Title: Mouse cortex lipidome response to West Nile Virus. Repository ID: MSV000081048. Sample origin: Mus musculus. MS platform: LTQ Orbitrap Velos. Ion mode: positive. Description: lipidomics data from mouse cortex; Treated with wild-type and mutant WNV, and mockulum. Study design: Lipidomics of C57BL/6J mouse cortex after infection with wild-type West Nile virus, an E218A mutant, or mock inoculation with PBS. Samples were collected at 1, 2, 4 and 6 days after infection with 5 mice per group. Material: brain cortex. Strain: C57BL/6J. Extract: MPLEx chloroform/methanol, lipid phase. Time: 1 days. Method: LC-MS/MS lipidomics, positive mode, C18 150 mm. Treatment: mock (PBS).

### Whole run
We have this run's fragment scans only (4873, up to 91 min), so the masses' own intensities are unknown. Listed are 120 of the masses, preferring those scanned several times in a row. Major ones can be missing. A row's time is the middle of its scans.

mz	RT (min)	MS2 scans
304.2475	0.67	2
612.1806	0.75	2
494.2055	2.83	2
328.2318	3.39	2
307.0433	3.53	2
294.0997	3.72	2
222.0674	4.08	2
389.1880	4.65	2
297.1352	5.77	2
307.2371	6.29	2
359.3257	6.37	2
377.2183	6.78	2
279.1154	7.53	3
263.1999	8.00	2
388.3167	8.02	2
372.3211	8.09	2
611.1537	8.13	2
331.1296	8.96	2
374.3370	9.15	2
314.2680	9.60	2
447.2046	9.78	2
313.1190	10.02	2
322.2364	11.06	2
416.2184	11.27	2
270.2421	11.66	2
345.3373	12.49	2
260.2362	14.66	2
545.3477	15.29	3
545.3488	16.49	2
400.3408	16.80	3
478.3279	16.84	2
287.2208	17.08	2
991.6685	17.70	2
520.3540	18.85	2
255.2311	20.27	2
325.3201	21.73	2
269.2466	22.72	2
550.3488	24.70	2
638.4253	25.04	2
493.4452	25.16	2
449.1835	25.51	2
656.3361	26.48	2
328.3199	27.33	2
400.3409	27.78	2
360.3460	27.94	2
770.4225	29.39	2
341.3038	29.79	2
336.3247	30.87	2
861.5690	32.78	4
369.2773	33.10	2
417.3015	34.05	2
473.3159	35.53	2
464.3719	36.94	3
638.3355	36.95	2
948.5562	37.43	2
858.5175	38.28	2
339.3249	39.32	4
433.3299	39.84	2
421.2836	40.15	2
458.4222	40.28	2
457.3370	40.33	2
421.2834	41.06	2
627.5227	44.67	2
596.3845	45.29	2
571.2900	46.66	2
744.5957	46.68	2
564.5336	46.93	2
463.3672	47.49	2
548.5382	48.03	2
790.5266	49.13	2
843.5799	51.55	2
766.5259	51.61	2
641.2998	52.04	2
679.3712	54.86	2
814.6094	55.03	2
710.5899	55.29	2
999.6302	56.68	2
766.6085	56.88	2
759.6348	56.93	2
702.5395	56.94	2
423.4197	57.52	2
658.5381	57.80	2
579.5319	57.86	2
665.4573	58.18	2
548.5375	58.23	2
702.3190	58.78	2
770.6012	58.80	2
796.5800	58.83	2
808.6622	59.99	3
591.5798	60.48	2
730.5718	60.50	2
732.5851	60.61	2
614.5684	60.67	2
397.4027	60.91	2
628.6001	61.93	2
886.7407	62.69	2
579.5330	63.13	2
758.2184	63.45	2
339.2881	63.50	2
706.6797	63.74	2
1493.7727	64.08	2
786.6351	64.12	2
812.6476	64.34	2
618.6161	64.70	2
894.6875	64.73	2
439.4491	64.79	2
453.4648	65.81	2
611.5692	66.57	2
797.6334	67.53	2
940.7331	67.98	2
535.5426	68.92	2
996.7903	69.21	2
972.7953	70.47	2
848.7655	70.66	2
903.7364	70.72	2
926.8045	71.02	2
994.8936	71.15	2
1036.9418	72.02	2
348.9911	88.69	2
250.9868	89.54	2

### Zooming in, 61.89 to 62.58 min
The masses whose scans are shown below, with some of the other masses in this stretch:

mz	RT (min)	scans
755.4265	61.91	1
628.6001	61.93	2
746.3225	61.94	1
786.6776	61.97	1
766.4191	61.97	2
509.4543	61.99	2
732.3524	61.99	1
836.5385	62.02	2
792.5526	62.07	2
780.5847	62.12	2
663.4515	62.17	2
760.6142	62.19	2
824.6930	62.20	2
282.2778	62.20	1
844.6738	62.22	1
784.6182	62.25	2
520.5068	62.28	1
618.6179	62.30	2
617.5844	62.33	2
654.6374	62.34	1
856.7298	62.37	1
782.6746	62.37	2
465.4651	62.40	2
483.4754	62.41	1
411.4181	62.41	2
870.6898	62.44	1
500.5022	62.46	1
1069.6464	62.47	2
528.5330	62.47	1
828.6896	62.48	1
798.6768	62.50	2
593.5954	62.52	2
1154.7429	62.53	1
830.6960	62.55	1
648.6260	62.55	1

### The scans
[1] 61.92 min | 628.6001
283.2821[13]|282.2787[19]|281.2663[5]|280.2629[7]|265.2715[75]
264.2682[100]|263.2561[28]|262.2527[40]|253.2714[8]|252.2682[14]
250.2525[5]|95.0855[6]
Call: Cer 42:3;O2, C42H79NO3, [M+H-H2O]+; ceramide by its class-specific fragments.
Assigned peaks:
- 95.0855 C7H11+
- 250.2525 C17H32N+
- 252.2682 C17H34N+
- 262.2527 C18H32N+
- 264.2682 C18H34N+
- 280.2629 C18H34NO+
- 282.2787 C18H36NO+

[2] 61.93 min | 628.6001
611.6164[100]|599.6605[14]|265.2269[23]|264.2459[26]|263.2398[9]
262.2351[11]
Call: Ion formula C42H78NO2+; adduct and structure open. This scan alone may not settle the call. Much of the strong signal is not assigned to this ion.

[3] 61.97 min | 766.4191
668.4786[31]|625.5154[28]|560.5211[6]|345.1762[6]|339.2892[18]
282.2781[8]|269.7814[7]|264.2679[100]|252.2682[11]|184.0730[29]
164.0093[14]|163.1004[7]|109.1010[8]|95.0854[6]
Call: Fragments with one fitting formula: 109.1010 C8H13+, 95.0854 C7H11+. No confident formula. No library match.

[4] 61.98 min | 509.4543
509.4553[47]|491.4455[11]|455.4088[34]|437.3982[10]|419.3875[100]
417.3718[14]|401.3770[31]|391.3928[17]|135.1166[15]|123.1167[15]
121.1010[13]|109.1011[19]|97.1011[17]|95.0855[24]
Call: Ion formula C32H61O4+; adduct and structure open. Confidence 0.92.
Assigned peaks:
- 95.0855 C7H11+
- 97.1011 C7H13+
- 109.1011 C8H13+
- 121.1010 C9H13+
- 123.1167 C9H15+
- 135.1166 C10H15+
- 391.3928 C27H51O+ (loss of C5H10O3)
- 419.3875 C28H51O2+ (loss of C4H10O2)
- 437.3982 C28H53O3+ (loss of C4H8O)
- 455.4088 C28H55O4+ (loss of C4H6)
- 491.4455 C32H59O3+ (loss of H2O)
- 509.4553 C32H61O4+ (precursor)

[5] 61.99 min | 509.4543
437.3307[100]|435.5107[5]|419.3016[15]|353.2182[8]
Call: Best ion formula, uncertain: C32H61O4+. This scan alone may not settle the call. Much of the strong signal is not assigned to this ion.

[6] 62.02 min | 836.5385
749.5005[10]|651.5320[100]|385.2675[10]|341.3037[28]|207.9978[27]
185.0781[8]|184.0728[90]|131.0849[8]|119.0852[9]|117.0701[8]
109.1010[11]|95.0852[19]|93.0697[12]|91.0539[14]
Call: Fragments are those of a phosphatidylserine. Mass fits PS 40:6, C46H78NO10P, as [M+H]+. Sum composition; the individual chains are not resolved.
Assigned peaks:
- 91.0539 C7H7+
- 93.0697 C7H9+
- 95.0852 C7H11+
- 109.1010 C8H13+
- 117.0701 C9H9+
- 119.0852 C9H11+
- 131.0849 C10H11+
- 341.3037 C21H41O3+

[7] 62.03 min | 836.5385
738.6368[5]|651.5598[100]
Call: Ion formula C46H79NO10P+; adduct and structure open. This scan alone may not settle the call. Confidence 0.98.

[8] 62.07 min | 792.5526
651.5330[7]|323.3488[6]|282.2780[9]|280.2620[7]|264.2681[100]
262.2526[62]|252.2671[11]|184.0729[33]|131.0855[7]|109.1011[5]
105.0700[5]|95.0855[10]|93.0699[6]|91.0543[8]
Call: Best ion formula, uncertain: C45H79NO8P+. This scan alone may not settle the call. Confidence 0.59.
Assigned peaks:
- 91.0543 C7H7+
- 93.0699 C7H9+
- 95.0855 C7H11+
- 105.0700 C8H9+
- 109.1011 C8H13+
- 131.0855 C10H11+
- 184.0729 C5H15NO4P+
- 262.2526 C18H32N+
- 264.2681 C18H34N+
- 280.2620 C18H34NO+
- 282.2780 C18H36NO+
- 651.5330 C43H71O4+ (loss of C2H8NO4P)

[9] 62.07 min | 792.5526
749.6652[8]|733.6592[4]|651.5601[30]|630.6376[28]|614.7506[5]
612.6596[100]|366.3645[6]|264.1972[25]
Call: Ion formula C45H79NO8P+; adduct and structure open. This scan alone may not settle the call. Much of the strong signal is not assigned to this ion.

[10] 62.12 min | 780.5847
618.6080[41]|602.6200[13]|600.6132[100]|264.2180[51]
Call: Best ion formula, uncertain: C45H83NO7P+. This scan alone may not settle the call.

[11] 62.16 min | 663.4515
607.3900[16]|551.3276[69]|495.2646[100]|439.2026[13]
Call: [M+H]+ of C42H63O4P, probably Tris(2,4-di-tert-butylphenyl)phosphate, CC(C)(C)c1ccc(OP(=O)(Oc2ccc(C(C)(C)C)cc2C(C)(C)C)Oc2ccc(C(C)(C)C)cc2C(C)(C)C)c(C(C)(C)C)c1. Confidence 0.80.
Chance of each structure for C42H63O4P [M+H]+:
- Tris(2,4-di-tert-butylphenyl)phosphate, CC(C)(C)c1ccc(OP(=O)(Oc2ccc(C(C)(C)C)cc2C(C)(C)C)Oc2ccc(C(C)(C)C)cc2C(C)(C)C)c(C(C)(C)C)c1, p=80%
- tris(3,5-ditert-butylphenyl) phosphate, CC(C)(C)c1cc(OP(=O)(Oc2cc(C(C)(C)C)cc(C(C)(C)C)c2)Oc2cc(C(C)(C)C)cc(C(C)(C)C)c2)cc(C(C)(C)C)c1, p=4%
- something else, p=16%
Assigned peaks:
- 439.2026 C26H32O4P+
- 495.2646 C30H40O4P+ (loss of C12H24)
- 551.3276 C34H48O4P+ (loss of C8H16)
- 607.3900 C38H56O4P+ (loss of C4H8)

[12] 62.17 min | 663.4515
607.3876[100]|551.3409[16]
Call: [M+H]+ of C42H63O4P, probably Tris(2,4-di-tert-butylphenyl)phosphate, CC(C)(C)c1ccc(OP(=O)(Oc2ccc(C(C)(C)C)cc2C(C)(C)C)Oc2ccc(C(C)(C)C)cc2C(C)(C)C)c(C(C)(C)C)c1. This scan alone may not settle the call. Confidence 0.74.
Chance of each structure for C42H63O4P [M+H]+:
- Tris(2,4-di-tert-butylphenyl)phosphate, CC(C)(C)c1ccc(OP(=O)(Oc2ccc(C(C)(C)C)cc2C(C)(C)C)Oc2ccc(C(C)(C)C)cc2C(C)(C)C)c(C(C)(C)C)c1, p=74%
- tris(3,5-ditert-butylphenyl) phosphate, CC(C)(C)c1cc(OP(=O)(Oc2cc(C(C)(C)C)cc(C(C)(C)C)c2)Oc2cc(C(C)(C)C)cc(C(C)(C)C)c2)cc(C(C)(C)C)c1, p=4%
- something else, p=22%
Assigned peaks:
- 607.3876 C38H56O4P+ (loss of C4H8)

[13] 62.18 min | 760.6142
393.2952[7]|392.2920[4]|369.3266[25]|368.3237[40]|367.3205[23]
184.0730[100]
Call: Level 3: PC O-35:1 | C43H86NO7P | [M+H]+.
Assigned peaks:
- 184.0730 C5H15NO4P+
- 367.3205 C23H43O3+
- 392.2920 C20H43NO4P+

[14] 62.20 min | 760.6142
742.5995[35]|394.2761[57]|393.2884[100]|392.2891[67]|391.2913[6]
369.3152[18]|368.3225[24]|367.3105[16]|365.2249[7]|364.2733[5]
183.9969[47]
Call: Best ion formula, uncertain: C43H87NO7P+. This scan alone may not settle the call. Confidence 0.57.
Assigned peaks:
- 369.3152 C26H41O+
- 393.2884 C23H39NO4+•

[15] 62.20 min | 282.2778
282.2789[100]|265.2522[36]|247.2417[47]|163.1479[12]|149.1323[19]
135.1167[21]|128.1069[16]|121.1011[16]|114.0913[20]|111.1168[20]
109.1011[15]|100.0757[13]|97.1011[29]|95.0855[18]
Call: A weak lead: FA 18:1 amide, C18H35NO, [M+H]+. Confidence 0.53.
Assigned peaks:
- 95.0855 C7H11+ (loss of C11H25NO)
- 97.1011 C7H13+ (loss of C11H23NO)
- 100.0757 C5H10NO+ (loss of C13H26)
- 109.1011 C8H13+ (loss of C10H23NO)
- 111.1168 C8H15+ (loss of C10H21NO)
- 114.0913 C6H12NO+ (loss of C12H24)
- 121.1011 C9H13+
- 128.1069 C7H14NO+ (loss of C11H22)
- 135.1167 C10H15+
- 149.1323 C11H17+
- 247.2417 C18H31+ (loss of H2O + NH3)
- 265.2522 C18H33O+ (loss of NH3)
- 282.2789 C18H36NO+ (precursor)

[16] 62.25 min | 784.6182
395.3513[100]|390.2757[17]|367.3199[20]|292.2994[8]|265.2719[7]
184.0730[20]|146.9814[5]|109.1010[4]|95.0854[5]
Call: Ion C45H87NO7P+, likely [M+H]+ of C45H86NO7P; structure open. Confidence 0.97.
Assigned peaks:
- 95.0854 C7H11+
- 109.1010 C8H13+
- 184.0730 C5H15NO4P+
- 292.2994 C20H38N+
- 367.3199 C23H43O3+
- 390.2757 C20H41NO4P+
- 395.3513 C25H47O3+

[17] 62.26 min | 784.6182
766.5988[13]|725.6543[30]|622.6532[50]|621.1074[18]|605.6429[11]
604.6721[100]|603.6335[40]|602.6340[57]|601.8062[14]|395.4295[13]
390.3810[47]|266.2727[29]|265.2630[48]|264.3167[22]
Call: A weak lead: PE 40:1, C45H88NO8P, [M+H-H2O]+.

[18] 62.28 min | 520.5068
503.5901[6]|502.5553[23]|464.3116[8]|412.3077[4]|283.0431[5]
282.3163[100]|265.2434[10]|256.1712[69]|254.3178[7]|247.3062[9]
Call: Best ion formula, uncertain: C34H66NO2+. Confidence 0.70.
Assigned peaks:
- 282.3163 C19H40N+

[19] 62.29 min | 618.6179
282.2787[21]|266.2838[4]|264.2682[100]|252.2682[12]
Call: [M+H-H2O]+ of Cer 18:1;O2/23:0, C41H81NO3 (rule-based lipid annotation).
Assigned peaks:
- 252.2682 C17H34N+
- 264.2682 C18H34N+
- 266.2838 C18H36N+
- 282.2787 C18H36NO+

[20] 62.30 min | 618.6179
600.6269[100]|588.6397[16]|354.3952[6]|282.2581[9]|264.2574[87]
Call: Ion formula C41H80NO2+; adduct and structure open. This scan alone may not settle the call. Much of the strong signal is not assigned to this ion.

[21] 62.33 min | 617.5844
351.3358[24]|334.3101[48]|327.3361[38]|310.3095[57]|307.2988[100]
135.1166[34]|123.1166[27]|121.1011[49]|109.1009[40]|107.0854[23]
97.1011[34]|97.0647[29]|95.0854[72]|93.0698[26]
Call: Fragments with one fitting formula: 135.1166 C10H15+, 123.1166 C9H15+, 121.1011 C9H13+, 109.1009 C8H13+, 107.0854 C8H11+, 97.1011 C7H13+, 97.0647 C6H9O+, 95.0854 C7H11+, 93.0698 C7H9+. No confident formula. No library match.

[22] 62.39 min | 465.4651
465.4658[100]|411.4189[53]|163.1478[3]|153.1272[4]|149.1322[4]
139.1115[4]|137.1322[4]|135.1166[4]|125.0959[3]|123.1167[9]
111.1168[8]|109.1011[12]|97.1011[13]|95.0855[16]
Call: Precursor ion composition C31H61O2+; no structure assigned.
Assigned peaks:
- 95.0855 C7H11+
- 97.1011 C7H13+
- 109.1011 C8H13+
- 111.1168 C8H15+
- 123.1167 C9H15+
- 125.0959 C8H13O+
- 135.1166 C10H15+
- 137.1322 C10H17+
- 139.1115 C9H15O+
- 149.1322 C11H17+
- 153.1272 C10H17O+
- 163.1478 C12H19+
- 411.4189 C27H55O2+ (loss of C4H6)
- 465.4658 C31H61O2+ (precursor)

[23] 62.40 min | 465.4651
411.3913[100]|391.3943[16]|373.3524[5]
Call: Best ion formula, uncertain: C31H61O2+. Another ion of the same compound would help confirm this. Much of the strong signal is not assigned to this ion.

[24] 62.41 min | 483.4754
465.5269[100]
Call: Best ion formula, uncertain: C31H63O3+. This scan alone may not settle the call. Much of the strong signal is not assigned to this ion.

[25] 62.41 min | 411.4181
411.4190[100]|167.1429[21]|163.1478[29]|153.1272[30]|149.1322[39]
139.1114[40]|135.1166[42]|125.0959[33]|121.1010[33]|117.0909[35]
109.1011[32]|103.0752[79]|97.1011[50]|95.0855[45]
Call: Ion formula C27H55O2+; adduct and structure open. Confidence 0.91.
Assigned peaks:
- 95.0855 C7H11+
- 97.1011 C7H13+
- 103.0752 C5H11O2+
- 109.1011 C8H13+
- 117.0909 C6H13O2+
- 121.1010 C9H13+
- 125.0959 C8H13O+
- 135.1166 C10H15+
- 139.1114 C9H15O+
- 149.1322 C11H17+
- 153.1272 C10H17O+
- 163.1478 C12H19+
- 167.1429 C11H19O+
- 411.4190 C27H55O2+ (precursor)

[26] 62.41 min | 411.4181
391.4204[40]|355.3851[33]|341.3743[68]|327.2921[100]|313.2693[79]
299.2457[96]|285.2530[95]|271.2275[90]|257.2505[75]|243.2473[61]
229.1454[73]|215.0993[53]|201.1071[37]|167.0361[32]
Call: Best ion formula, uncertain: C27H55O2+. This scan alone may not settle the call. Much of the strong signal is not assigned to this ion.

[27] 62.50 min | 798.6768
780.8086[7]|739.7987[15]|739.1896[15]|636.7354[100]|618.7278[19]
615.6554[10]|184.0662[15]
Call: Ion formula C47H92NO8+; adduct and structure open. This scan alone may not settle the call. Much of the strong signal is not assigned to this ion.

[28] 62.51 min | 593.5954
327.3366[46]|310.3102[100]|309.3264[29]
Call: [M+H]+ of C38H76N2O2; probably CCCCCCCCCCCCCCCCCC(=O)NCCNC(=O)CCCCCCCCCCCCCCCCC or a near isomer. Confidence 0.75.
Assigned peaks:
- 309.3264 C20H41N2+
- 310.3102 C20H40NO+
- 327.3366 C20H43N2O+

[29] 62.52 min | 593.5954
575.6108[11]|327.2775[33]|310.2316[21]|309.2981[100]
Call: Best ion formula, uncertain: C38H77N2O2+. This scan alone may not settle the call. Much of the strong signal is not assigned to this ion.

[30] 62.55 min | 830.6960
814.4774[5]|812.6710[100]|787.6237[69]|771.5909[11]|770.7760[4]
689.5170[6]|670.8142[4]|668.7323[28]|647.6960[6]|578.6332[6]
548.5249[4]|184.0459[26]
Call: Best ion formula, uncertain: C48H97NO7P+. This scan alone may not settle the call.

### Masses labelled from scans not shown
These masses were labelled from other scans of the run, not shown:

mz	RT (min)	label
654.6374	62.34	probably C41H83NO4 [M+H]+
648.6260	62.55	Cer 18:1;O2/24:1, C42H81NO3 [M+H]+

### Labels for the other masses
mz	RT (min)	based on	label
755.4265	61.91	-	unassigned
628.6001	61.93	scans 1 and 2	Cer 42:3;O2, C42H79NO3 [M+H-H2O]+
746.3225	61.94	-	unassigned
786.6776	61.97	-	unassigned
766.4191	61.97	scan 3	unassigned
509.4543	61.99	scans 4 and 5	C32H61O4+
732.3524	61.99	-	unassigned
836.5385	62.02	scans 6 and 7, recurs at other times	PS 40:6, C46H78NO10P [M+H]+ (perhaps background, or a peak's tail)
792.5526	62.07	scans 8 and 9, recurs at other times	tentatively C45H79NO8P+ (perhaps background, or a peak's tail)
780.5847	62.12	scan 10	tentatively C45H83NO7P+
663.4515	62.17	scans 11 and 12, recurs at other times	likely Tris(2,4-di-tert-butylphenyl)phosphate, C42H63O4P [M+H]+, usually a lab contaminant (perhaps background, or a peak's tail)
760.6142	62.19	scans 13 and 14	PC O-35:1, C43H86NO7P [M+H]+
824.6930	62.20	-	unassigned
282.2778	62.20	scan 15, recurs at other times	tentatively FA 18:1 amide, C18H35NO [M+H]+, usually a lab contaminant (perhaps background, or a peak's tail)
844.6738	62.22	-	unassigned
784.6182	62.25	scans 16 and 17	tentatively PE 40:1, C45H88NO8P [M+H-H2O]+
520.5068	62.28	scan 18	tentatively C34H66NO2+
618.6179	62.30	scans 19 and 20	Cer 18:1;O2/23:0, C41H81NO3 [M+H-H2O]+
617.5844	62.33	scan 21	unassigned
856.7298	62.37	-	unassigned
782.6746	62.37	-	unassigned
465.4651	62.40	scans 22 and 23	C31H61O2+
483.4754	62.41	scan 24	tentatively C31H63O3+ (the spectrum may be mixed)
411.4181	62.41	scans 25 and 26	C27H55O2+
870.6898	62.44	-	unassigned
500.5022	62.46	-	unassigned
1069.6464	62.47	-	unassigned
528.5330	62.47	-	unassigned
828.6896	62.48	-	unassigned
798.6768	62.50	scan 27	probably C47H92NO8+ (the spectrum may be mixed)
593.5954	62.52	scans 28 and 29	likely CCCCCCCCCCCCCCCCCC(=O)NCCNC(=O)CCCCCCCCCCCCCCCCC or an isomer, C38H76N2O2 [M+H]+, usually a lab contaminant
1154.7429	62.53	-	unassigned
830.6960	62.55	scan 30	tentatively C48H97NO7P+